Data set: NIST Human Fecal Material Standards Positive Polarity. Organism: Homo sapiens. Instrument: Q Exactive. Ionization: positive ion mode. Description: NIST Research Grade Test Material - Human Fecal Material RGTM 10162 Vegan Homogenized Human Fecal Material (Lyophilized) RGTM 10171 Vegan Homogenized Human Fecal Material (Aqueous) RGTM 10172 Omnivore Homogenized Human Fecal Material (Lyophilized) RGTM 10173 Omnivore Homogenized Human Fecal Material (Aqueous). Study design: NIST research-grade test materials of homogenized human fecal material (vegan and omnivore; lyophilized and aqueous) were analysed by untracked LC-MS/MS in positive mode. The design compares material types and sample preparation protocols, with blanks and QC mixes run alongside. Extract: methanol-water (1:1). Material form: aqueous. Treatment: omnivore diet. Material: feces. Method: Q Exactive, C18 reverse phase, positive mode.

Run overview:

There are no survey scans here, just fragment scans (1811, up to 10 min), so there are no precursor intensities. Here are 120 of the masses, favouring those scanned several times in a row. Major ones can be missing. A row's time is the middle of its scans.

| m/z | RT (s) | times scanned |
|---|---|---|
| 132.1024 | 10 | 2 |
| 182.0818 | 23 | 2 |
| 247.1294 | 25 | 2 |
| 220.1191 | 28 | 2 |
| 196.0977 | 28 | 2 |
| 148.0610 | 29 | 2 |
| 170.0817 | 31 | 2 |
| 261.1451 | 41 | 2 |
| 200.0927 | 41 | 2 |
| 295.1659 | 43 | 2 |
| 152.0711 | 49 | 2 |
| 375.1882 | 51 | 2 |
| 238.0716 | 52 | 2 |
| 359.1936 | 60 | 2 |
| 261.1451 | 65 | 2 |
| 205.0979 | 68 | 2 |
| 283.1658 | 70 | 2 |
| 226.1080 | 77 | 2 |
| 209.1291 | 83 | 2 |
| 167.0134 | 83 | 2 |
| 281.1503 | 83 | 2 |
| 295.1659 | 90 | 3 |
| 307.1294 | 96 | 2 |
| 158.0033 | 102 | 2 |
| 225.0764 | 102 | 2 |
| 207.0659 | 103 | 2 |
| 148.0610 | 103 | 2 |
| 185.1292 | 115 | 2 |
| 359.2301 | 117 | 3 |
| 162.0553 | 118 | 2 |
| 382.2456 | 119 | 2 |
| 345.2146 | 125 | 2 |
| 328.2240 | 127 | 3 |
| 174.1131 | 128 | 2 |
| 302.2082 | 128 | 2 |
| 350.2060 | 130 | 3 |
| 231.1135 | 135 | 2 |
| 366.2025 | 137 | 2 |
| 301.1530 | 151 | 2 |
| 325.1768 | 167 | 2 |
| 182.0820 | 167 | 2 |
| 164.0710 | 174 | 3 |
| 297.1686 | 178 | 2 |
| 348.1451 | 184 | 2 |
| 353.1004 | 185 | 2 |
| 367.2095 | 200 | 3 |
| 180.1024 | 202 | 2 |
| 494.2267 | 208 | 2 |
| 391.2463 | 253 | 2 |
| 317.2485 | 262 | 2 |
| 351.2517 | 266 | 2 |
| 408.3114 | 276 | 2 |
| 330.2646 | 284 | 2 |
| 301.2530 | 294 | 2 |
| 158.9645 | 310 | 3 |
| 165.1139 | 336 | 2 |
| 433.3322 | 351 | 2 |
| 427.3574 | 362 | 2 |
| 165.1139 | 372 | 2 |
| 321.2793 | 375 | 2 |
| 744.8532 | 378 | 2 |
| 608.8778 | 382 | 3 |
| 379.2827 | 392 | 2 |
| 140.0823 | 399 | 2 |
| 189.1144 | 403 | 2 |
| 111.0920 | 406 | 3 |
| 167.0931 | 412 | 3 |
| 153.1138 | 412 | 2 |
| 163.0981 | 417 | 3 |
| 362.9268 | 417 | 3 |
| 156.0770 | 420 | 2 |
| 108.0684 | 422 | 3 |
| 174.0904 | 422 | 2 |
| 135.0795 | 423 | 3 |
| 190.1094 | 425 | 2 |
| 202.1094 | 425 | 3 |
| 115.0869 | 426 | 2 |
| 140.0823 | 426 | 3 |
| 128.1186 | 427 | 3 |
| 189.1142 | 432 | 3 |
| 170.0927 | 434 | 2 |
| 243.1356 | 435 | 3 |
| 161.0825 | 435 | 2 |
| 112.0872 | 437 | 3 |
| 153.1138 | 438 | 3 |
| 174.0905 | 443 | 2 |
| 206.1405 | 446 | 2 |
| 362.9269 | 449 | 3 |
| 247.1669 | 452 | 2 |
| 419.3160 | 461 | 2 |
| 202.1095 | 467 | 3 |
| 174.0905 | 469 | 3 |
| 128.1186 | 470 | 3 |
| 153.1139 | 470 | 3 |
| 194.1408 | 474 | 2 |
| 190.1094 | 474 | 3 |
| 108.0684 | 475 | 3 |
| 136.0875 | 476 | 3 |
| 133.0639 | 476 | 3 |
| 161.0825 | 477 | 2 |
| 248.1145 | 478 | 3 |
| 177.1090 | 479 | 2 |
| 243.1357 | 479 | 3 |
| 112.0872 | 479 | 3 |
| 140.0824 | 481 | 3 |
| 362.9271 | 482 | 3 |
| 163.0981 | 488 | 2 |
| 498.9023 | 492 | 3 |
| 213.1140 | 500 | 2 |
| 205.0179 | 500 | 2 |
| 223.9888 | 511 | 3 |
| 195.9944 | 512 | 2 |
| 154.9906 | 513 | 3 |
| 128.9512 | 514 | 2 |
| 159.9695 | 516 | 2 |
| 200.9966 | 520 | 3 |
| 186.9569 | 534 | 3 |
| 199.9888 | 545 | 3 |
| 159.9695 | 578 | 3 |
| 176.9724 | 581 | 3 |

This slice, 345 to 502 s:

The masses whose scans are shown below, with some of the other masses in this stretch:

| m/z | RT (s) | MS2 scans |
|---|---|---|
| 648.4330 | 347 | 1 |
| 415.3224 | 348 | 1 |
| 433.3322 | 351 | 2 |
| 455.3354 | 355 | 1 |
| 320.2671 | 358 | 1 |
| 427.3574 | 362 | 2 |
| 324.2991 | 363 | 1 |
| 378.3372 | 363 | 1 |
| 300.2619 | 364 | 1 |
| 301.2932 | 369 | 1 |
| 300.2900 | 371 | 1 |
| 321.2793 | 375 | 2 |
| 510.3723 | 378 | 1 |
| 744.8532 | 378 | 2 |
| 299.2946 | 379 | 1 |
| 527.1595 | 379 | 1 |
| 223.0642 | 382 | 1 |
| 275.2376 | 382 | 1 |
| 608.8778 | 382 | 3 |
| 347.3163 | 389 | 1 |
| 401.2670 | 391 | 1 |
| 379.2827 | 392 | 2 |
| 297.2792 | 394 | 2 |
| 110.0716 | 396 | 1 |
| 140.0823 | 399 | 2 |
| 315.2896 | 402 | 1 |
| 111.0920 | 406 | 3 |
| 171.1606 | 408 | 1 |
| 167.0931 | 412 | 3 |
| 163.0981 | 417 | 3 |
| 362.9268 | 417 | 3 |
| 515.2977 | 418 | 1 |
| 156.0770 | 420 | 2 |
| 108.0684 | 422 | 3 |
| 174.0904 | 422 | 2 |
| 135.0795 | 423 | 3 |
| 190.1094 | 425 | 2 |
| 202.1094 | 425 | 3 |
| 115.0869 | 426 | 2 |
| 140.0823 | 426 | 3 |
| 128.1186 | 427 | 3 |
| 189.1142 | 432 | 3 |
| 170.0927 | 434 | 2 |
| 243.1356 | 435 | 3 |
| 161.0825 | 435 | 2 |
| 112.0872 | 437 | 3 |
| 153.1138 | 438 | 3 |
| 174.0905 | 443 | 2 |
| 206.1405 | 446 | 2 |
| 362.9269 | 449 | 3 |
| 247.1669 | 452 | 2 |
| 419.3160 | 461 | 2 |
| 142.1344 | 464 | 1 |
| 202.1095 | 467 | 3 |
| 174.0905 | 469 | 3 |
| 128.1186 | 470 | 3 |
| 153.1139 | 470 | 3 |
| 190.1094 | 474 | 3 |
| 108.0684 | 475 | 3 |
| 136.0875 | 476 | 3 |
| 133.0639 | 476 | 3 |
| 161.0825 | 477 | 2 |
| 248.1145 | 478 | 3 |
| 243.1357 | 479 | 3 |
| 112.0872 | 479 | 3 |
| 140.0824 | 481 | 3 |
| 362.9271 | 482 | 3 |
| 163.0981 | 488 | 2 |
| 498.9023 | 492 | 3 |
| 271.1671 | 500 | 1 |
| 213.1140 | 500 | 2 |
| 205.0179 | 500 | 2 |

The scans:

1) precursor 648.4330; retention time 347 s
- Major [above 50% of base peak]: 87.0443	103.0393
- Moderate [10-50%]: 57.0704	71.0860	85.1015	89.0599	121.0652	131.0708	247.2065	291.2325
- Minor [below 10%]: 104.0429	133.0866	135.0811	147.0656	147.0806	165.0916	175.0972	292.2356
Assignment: C33H62NO11+; most likely C33H58O11 as [M+NH4]+. No structure assigned. (p = 0.99). Likely class: Phenol ethers.
Peak assignments:
- 291.2325 C19H31O2+
- 247.2065 C17H27O+
- 175.0972 C8H15O4+
- 165.0916 C10H13O2+
- 147.0806 C10H11O+
- 147.0656 C6H11O4+
- 135.0811 C9H11O+
- 133.0866 C6H13O3+
- 131.0708 C6H11O3+
- 121.0652 C8H9O+
- 103.0393 C4H7O3+
- 89.0599 C4H9O2+
- 87.0443 C4H7O2+
- 85.1015 C6H13+
- 71.0860 C5H11+
- 57.0704 C4H9+
Possible structures for C33H58O11 [M+NH4]+ (probability):
- CCCCCCCCCc1ccc(OCCOCCOCCOCCOCCOCCOCCOCCOCC(=O)O)cc1 (in silico), p=0.11
- CCC(C)CCC(CC)c1ccc(OCCOCCOCCOCCOCCOCCOCCOCCOCC(=O)O)cc1, p=0.05
- other, p=0.84

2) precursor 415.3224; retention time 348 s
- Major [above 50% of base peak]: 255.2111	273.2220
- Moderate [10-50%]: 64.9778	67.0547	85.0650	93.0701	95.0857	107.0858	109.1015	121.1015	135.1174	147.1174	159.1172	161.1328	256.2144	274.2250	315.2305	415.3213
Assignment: Ion formula C27H43O3+; adduct and structure open. (p = 1.00).
Peak assignments:
- 415.3213 C27H43O3+ precursor
- 273.2220 C19H29O+ (loss of C8H14O2)
- 255.2111 C19H27+ (loss of C8H16O3)
- 161.1328 C12H17+
- 159.1172 C12H15+
- 147.1174 C11H15+
- 135.1174 C10H15+
- 121.1015 C9H13+
- 109.1015 C8H13+
- 107.0858 C8H11+
- 95.0857 C7H11+
- 93.0701 C7H9+
- 85.0650 C5H9O+
- 67.0547 C5H7+

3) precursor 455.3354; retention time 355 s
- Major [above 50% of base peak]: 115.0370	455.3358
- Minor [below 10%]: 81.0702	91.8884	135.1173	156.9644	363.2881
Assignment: C24H48NaO6+; most likely C24H48O6 as [M+Na]+. No structure assigned. (p = 0.96).
Peak assignments:
- 455.3358 C24H48NaO6+ precursor
- 363.2881 C21H40NaO3+ (loss of C3H8O3)
- 135.1173 C10H15+
- 115.0370 C3H8NaO3+
- 81.0702 C6H9+

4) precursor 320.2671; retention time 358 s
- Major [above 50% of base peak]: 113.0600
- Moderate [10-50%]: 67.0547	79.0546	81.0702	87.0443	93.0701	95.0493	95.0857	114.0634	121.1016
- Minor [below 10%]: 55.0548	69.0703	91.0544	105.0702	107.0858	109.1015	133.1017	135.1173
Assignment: Ion formula probably C21H35O2+. The selected precursor is its M+1 isotope peak. (p = 0.76)

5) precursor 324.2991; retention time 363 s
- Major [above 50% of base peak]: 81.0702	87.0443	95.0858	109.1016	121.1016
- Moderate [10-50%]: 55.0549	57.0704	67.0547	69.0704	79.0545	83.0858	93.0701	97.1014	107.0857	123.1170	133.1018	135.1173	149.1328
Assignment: Ion formula probably C21H39O2+. The selected precursor is its M+1 isotope peak. (p = 0.64)

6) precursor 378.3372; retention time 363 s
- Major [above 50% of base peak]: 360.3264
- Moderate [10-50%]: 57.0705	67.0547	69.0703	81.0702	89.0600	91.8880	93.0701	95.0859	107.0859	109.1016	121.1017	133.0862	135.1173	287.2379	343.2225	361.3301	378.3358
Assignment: Ion formula C24H44NO2+; adduct and structure open. (p = 1.00).
Peak assignments:
- 378.3358 C24H44NO2+ precursor
- 360.3264 C24H42NO+ (loss of H2O)
- 135.1173 C10H15+
- 121.1017 C9H13+
- 109.1016 C8H13+
- 107.0859 C8H11+
- 95.0859 C7H11+
- 93.0701 C7H9+
- 81.0702 C6H9+
- 69.0703 C5H9+
- 67.0547 C5H7+
- 57.0705 C4H9+

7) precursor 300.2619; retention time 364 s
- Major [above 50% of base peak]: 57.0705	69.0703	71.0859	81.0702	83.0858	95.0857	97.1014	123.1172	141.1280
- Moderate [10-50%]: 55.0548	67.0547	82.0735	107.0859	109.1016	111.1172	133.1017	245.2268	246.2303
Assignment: C18H35O3+; most likely C18H34O3 as [M+H]+. No structure assigned. (p = 0.78) Likely class: Fatty Acyls. The selected precursor is its M+1 isotope peak.

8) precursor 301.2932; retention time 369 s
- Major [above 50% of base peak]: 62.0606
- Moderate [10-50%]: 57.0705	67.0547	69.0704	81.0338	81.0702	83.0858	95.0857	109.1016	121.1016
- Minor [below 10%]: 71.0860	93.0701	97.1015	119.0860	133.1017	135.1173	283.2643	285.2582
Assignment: [M+H]+ of C18H37NO2; a weak lead is Palmitoylethanolamide, CCCCCCCCCCCCCCCC(=O)NCCO or something close to it. The selected precursor is its M+1 isotope peak. (p = 0.59)

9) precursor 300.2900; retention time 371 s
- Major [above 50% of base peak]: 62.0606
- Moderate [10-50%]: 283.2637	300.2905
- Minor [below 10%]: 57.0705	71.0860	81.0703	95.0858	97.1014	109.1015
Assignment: Putatively Palmitoylethanolamide (C18H37NO2, [M+H]+): CCCCCCCCCCCCCCCC(=O)NCCO Chain isomers are possible. Belongs to Organic acids and derivatives > Carboximidic acids and derivatives.
Peak assignments:
- 300.2905 C18H38NO2+ precursor
- 283.2637 C18H35O2+ (loss of NH3)
- 109.1015 C8H13+
- 97.1014 C7H13+
- 95.0858 C7H11+
- 81.0703 C6H9+
- 71.0860 C5H11+
- 62.0606 C2H8NO+
- 57.0705 C4H9+

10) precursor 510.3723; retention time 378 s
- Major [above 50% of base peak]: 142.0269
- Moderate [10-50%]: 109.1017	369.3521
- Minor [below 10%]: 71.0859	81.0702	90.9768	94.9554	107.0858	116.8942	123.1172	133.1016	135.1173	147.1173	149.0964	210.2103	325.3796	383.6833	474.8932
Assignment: [M+H]+ of C29H52NO4P; a weak lead is CC(C)CCCC(C)C1CCC2C3CC=C4CC(OP(=O)(O)OCCN)CCC4(C)C3CCC12C or something close to it. (p = 0.64). Likely class: Steroids and steroid derivatives.
Peak assignments:
- 369.3521 C27H45+ (loss of C2H8NO4P)
- 149.0964 C10H13O+
- 147.1173 C11H15+
- 142.0269 C2H9NO4P+
- 135.1173 C10H15+
- 133.1016 C10H13+
- 123.1172 C9H15+
- 109.1017 C8H13+
- 107.0858 C8H11+
- 81.0702 C6H9+
- 71.0859 C5H11+

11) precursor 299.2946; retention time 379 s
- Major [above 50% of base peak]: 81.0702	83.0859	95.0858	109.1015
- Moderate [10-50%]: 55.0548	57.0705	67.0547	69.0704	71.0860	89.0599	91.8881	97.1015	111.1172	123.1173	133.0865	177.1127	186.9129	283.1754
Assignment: C19H39O2+; most likely C19H38O2 as [M+H]+. No structure assigned. (p = 0.84).
Peak assignments:
- 123.1173 C9H15+
- 111.1172 C8H15+ (loss of C11H24O2)
- 109.1015 C8H13+
- 97.1015 C7H13+
- 95.0858 C7H11+
- 83.0859 C6H11+
- 81.0702 C6H9+
- 71.0860 C5H11+
- 69.0704 C5H9+
- 67.0547 C5H7+
- 57.0705 C4H9+
- 55.0548 C4H7+
Possible structures for C19H38O2 [M+H]+ (probability):
- nonadec-10-ene-1,2-diol, CCCCCCCCC=CCCCCCCCC(O)CO, p=0.07
- 10-hydroxynonadecan-2-one, CCCCCCCCCC(O)CCCCCCCC(C)=O, p=0.05
- other, p=0.88

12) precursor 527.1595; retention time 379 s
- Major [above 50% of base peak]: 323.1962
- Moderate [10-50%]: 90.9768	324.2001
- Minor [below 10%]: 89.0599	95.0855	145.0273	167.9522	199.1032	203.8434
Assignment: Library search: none. No confident formula. By mass alone: 95.0855 C7H11+, 89.0599 C4H9O2+.

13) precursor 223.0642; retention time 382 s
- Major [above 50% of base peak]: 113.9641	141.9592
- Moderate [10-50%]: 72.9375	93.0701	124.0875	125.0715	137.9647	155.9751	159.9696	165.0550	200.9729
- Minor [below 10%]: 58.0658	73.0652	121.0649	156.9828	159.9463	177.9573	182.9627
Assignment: Likely inorganic or metal-containing ion. (p = 0.80)

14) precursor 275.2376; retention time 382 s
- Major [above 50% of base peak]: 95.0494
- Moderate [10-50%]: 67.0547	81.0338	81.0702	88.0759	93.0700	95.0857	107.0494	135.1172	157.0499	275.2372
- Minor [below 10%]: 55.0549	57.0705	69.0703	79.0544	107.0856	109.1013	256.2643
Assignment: Ion formula C19H31O+; adduct and structure open. (p = 0.99).
Peak assignments:
- 275.2372 C19H31O+ precursor
- 135.1172 C10H15+ (loss of C9H16O)
- 109.1013 C8H13+ (loss of C11H18O)
- 107.0856 C8H11+ (loss of C11H20O)
- 107.0494 C7H7O+ (loss of C12H24)
- 95.0857 C7H11+ (loss of C12H20O)
- 95.0494 C6H7O+ (loss of C13H24)
- 93.0700 C7H9+ (loss of C12H22O)
- 81.0702 C6H9+ (loss of C13H22O)
- 81.0338 C5H5O+ (loss of C14H26)
- 79.0544 C6H7+ (loss of C13H24O)
- 69.0703 C5H9+
- 67.0547 C5H7+
- 57.0705 C4H9+
- 55.0549 C4H7+

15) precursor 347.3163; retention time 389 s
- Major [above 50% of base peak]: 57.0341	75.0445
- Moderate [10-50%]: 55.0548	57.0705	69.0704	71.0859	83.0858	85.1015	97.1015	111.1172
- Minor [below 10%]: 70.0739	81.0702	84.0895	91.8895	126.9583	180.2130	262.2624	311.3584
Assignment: C20H43O4+; most likely C20H42O4 as [M+H]+. No structure assigned. (p = 0.98).
Peak assignments:
- 111.1172 C8H15+
- 97.1015 C7H13+
- 85.1015 C6H13+
- 83.0858 C6H11+
- 81.0702 C6H9+
- 75.0445 C3H7O2+
- 71.0859 C5H11+
- 69.0704 C5H9+
- 57.0705 C4H9+
- 57.0341 C3H5O+
- 55.0548 C4H7+
Possible structures for C20H42O4 [M+H]+ (probability):
- 3-(2-hydroxyheptadecoxy)propane-1,2-diol, CCCCCCCCCCCCCCCC(O)COCC(O)CO, p=0.05
- 1-O-(2R-methoxy-hexadecyl)-glycerol, CCCCCCCCCCCCCCC(COCC(O)CO)OC, p=0.05
- other, p=0.90

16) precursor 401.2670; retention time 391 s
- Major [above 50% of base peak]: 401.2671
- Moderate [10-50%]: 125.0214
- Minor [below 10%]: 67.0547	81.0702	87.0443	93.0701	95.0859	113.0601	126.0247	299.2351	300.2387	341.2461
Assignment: C23H38NaO4+; most likely C23H38O4 as [M+Na]+. No structure assigned. (p = 0.96).
Peak assignments:
- 401.2671 C23H38NaO4+ precursor
- 341.2461 C21H34NaO2+ (loss of C2H4O2)
- 299.2351 C19H32NaO+ (loss of C4H6O3)
- 125.0214 C4H6NaO3+
- 113.0601 C6H9O2+
- 95.0859 C7H11+
- 93.0701 C7H9+
- 87.0443 C4H7O2+
- 81.0702 C6H9+
- 67.0547 C5H7+
Possible structures for C23H38O4 [M+Na]+ (probability):
- Persenone A, CCCCCC=CCC=CCCCCCC=CC(=O)CC(O)COC(C)=O, p=0.11
- CCC=CC=CC=CCCCCCCCCC1(C)CC(C)(CC(=O)O)OO1, p=0.08
- other, p=0.81

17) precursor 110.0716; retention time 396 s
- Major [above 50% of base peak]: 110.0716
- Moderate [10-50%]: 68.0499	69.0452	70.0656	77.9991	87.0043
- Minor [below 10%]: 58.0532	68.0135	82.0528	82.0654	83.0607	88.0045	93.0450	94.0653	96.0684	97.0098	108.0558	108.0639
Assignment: Ion formula C5H8N3+; adduct and structure open. (p = 1.00).
Peak assignments:
- 110.0716 C5H8N3+ precursor
- 93.0450 C5H5N2+ (loss of NH3)
- 83.0607 C4H7N2+ (loss of HCN)
- 70.0656 C4H8N+ (loss of CN2)
- 69.0452 C3H5N2+ (loss of C2H3N)
- 68.0499 C4H6N+ (loss of CH2N2)

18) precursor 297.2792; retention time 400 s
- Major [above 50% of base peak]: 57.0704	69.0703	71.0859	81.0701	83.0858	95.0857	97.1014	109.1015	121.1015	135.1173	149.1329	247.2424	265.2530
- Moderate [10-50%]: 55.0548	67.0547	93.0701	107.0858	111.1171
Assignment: Ion formula C19H37O2+; adduct and structure open. (p = 1.00). Likely class: Fatty Acyls.
Peak assignments:
- 265.2530 C18H33O+ (loss of CH4O)
- 247.2424 C18H31+
- 149.1329 C11H17+
- 135.1173 C10H15+
- 121.1015 C9H13+
- 111.1171 C8H15+ (loss of C11H22O2)
- 109.1015 C8H13+ (loss of C11H24O2)
- 107.0858 C8H11+
- 97.1014 C7H13+
- 95.0857 C7H11+
- 93.0701 C7H9+
- 83.0858 C6H11+
- 81.0701 C6H9+
- 71.0859 C5H11+
- 69.0703 C5H9+
- 67.0547 C5H7+
- 57.0704 C4H9+
- 55.0548 C4H7+

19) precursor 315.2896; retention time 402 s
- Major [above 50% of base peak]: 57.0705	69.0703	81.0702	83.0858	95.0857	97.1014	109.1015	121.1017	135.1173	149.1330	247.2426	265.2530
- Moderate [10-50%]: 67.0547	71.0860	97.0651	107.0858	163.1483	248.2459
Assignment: C19H39O3+; most likely C19H38O3 as [M+H]+. No structure assigned. (p = 0.95). Likely class: Fatty Acyls.
Peak assignments:
- 265.2530 C18H33O+
- 247.2426 C18H31+
- 163.1483 C12H19+
- 149.1330 C11H17+
- 135.1173 C10H15+
- 121.1017 C9H13+
- 109.1015 C8H13+
- 107.0858 C8H11+
- 97.1014 C7H13+
- 97.0651 C6H9O+
- 95.0857 C7H11+
- 83.0858 C6H11+
- 81.0702 C6H9+
- 71.0860 C5H11+
- 69.0703 C5H9+
- 67.0547 C5H7+
- 57.0705 C4H9+

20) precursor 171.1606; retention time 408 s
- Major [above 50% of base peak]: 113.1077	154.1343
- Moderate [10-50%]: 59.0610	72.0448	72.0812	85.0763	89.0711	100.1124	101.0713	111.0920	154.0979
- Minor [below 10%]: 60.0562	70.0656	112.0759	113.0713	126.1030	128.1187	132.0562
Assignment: Ion formula C8H19N4+; adduct and structure open. (p = 0.93).
Peak assignments:
- 154.1343 C8H16N3+ (loss of NH3)
- 128.1187 C6H14N3+ (loss of C2H5N)
- 126.1030 C6H12N3+ (loss of C2H7N)
- 113.1077 C6H13N2+ (loss of C2H6N2)
- 111.0920 C6H11N2+ (loss of C2H8N2)
- 100.1124 C6H14N+ (loss of C2H5N3)
- 85.0763 C4H9N2+ (loss of C4H10N2)
- 72.0812 C4H10N+ (loss of C4H9N3)
- 70.0656 C4H8N+ (loss of C4H11N3)
- 59.0610 C2H7N2+ (loss of C6H12N2)

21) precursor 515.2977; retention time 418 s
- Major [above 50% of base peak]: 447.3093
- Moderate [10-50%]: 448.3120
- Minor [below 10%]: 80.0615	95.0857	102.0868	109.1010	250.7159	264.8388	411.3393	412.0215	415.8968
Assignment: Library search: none. No confident formula. By mass alone: 109.1010 C8H13+, 95.0857 C7H11+.

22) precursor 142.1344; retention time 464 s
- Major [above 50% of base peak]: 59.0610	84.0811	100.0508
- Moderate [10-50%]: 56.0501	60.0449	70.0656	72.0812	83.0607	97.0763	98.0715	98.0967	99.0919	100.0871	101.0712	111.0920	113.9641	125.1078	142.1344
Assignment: Ion formula C7H16N3+; adduct and structure open. (p = 0.96).
Peak assignments:
- 142.1344 C7H16N3+ precursor
- 125.1078 C7H13N2+ (loss of NH3)
- 111.0920 C6H11N2+ (loss of CH5N)
- 100.0871 C4H10N3+ (loss of C3H6)
- 99.0919 C5H11N2+ (loss of C2H5N)
- 98.0967 C6H12N+ (loss of CH4N2)
- 98.0715 C4H8N3+ (loss of C3H8)
- 97.0763 C5H9N2+ (loss of C2H7N)
- 84.0811 C5H10N+ (loss of C2H6N2)
- 83.0607 C4H7N2+ (loss of C3H9N)
- 72.0812 C4H10N+ (loss of C3H6N2)
- 70.0656 C4H8N+ (loss of C3H8N2)
- 59.0610 C2H7N2+ (loss of C5H9N)
- 56.0501 C3H6N+ (loss of C4H10N2)

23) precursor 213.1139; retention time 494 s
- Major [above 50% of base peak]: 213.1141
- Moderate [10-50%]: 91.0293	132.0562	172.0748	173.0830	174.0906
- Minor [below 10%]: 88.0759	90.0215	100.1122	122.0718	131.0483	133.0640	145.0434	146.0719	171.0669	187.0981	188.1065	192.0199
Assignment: Ion formula probably C12H13N4+. (p = 0.54).
Peak assignments:
- 213.1141 C12H13N4+ precursor
- 188.1065 C10H12N4+•
- 187.0981 C10H11N4+ (loss of C2H2)
- 174.0906 C9H10N4+•
- 173.0830 C9H9N4+ (loss of C3H4)
- 172.0748 C9H8N4+•
- 171.0669 C9H7N4+ (loss of C3H6)
- 146.0719 C8H8N3+ (loss of C4H5N)
- 133.0640 C7H7N3+•
- 132.0562 C7H6N3+ (loss of C5H7N)
- 131.0483 C7H5N3+•
- 122.0718 C6H8N3+ (loss of C6H5N)
- 91.0293 C5H3N2+ (loss of C7H10N2)

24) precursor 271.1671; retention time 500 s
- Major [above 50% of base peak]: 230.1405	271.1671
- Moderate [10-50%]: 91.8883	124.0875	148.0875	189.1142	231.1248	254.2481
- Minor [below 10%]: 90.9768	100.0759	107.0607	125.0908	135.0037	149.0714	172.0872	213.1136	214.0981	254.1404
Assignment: Ion formula C14H19N6+; adduct and structure open. This ion alone may not settle the call. (p = 0.98).
Peak assignments:
- 271.1671 C14H19N6+ precursor
- 254.1404 C14H16N5+ (loss of NH3)
- 230.1405 C12H16N5+ (loss of C2H3N)
- 213.1136 C12H13N4+ (loss of C2H6N2)
- 189.1142 C10H13N4+ (loss of C4H6N2)
- 172.0872 C10H10N3+ (loss of C4H9N3)
- 148.0875 C8H10N3+ (loss of C6H9N3)
- 124.0875 C6H10N3+ (loss of C8H9N3)
- 107.0607 C6H7N2+ (loss of C8H12N4)

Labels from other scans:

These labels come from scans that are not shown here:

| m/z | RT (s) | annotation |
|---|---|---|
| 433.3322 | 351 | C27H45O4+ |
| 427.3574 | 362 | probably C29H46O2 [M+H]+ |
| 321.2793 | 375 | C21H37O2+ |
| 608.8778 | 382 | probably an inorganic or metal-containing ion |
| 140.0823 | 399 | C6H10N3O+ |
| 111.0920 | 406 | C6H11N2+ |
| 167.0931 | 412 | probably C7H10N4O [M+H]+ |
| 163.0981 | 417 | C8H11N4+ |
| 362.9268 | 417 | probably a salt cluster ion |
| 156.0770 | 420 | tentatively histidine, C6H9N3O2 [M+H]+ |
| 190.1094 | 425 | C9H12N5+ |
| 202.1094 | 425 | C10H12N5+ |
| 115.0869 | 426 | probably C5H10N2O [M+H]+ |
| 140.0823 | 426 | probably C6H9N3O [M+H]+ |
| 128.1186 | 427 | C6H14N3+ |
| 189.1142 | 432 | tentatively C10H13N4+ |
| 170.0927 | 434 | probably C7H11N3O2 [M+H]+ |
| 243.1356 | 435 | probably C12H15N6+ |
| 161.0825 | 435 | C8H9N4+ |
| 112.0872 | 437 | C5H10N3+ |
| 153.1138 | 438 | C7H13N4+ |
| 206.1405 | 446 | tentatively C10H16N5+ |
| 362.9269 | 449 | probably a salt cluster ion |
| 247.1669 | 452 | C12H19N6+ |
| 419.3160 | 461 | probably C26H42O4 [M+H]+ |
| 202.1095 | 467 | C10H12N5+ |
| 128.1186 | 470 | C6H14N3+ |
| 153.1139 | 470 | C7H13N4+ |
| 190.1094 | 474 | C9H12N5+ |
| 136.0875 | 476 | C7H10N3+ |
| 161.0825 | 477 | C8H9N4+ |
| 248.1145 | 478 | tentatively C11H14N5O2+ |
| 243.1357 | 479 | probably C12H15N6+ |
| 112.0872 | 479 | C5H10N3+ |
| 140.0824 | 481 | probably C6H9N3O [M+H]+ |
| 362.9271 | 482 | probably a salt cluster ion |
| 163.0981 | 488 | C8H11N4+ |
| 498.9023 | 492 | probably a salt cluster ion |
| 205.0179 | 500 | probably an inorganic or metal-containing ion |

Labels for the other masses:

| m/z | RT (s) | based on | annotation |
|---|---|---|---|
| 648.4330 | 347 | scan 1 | probably C33H58O11 [M+NH4]+ |
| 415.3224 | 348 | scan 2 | C27H43O3+ |
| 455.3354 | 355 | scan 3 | probably C24H48O6 [M+Na]+ |
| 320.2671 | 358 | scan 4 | perhaps an isotope peak of C21H35O2+ |
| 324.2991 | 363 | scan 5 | perhaps an isotope peak of C21H39O2+ |
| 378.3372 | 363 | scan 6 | C24H44NO2+ |
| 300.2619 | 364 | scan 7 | perhaps an isotope peak of C18H35O3+ |
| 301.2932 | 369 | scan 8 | perhaps an isotope peak of C18H38NO2+ |
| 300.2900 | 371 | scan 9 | putatively Palmitoylethanolamide or an isomer, C18H37NO2 [M+H]+ |
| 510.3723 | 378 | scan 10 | tentatively CC(C)CCCC(C)C1CCC2C3CC=C4CC(OP(=O)(O)OCCN)CCC4(C)C3CCC12C or an isomer, C29H52NO4P [M+H]+ |
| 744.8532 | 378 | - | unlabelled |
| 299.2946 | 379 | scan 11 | probably C19H38O2 [M+H]+ |
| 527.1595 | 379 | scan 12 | unlabelled |
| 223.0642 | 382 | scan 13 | probably an inorganic or metal-containing ion |
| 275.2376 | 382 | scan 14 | C19H31O+ |
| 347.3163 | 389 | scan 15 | probably C20H42O4 [M+H]+ |
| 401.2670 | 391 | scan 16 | probably C23H38O4 [M+Na]+ |
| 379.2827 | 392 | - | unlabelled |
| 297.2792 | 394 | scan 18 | C19H37O2+ |
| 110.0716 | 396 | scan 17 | C5H8N3+ |
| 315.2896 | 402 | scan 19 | probably C19H38O3 [M+H]+ |
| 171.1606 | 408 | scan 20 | C8H19N4+ |
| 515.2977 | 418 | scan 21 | unlabelled |
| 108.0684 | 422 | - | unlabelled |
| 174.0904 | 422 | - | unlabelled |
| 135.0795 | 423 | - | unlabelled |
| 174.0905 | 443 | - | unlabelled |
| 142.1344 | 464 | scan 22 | C7H16N3+ |
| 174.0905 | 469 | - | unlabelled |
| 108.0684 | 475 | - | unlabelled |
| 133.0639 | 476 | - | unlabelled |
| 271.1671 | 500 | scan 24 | probably C14H19N6+ |
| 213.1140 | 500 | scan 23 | tentatively C12H13N4+ |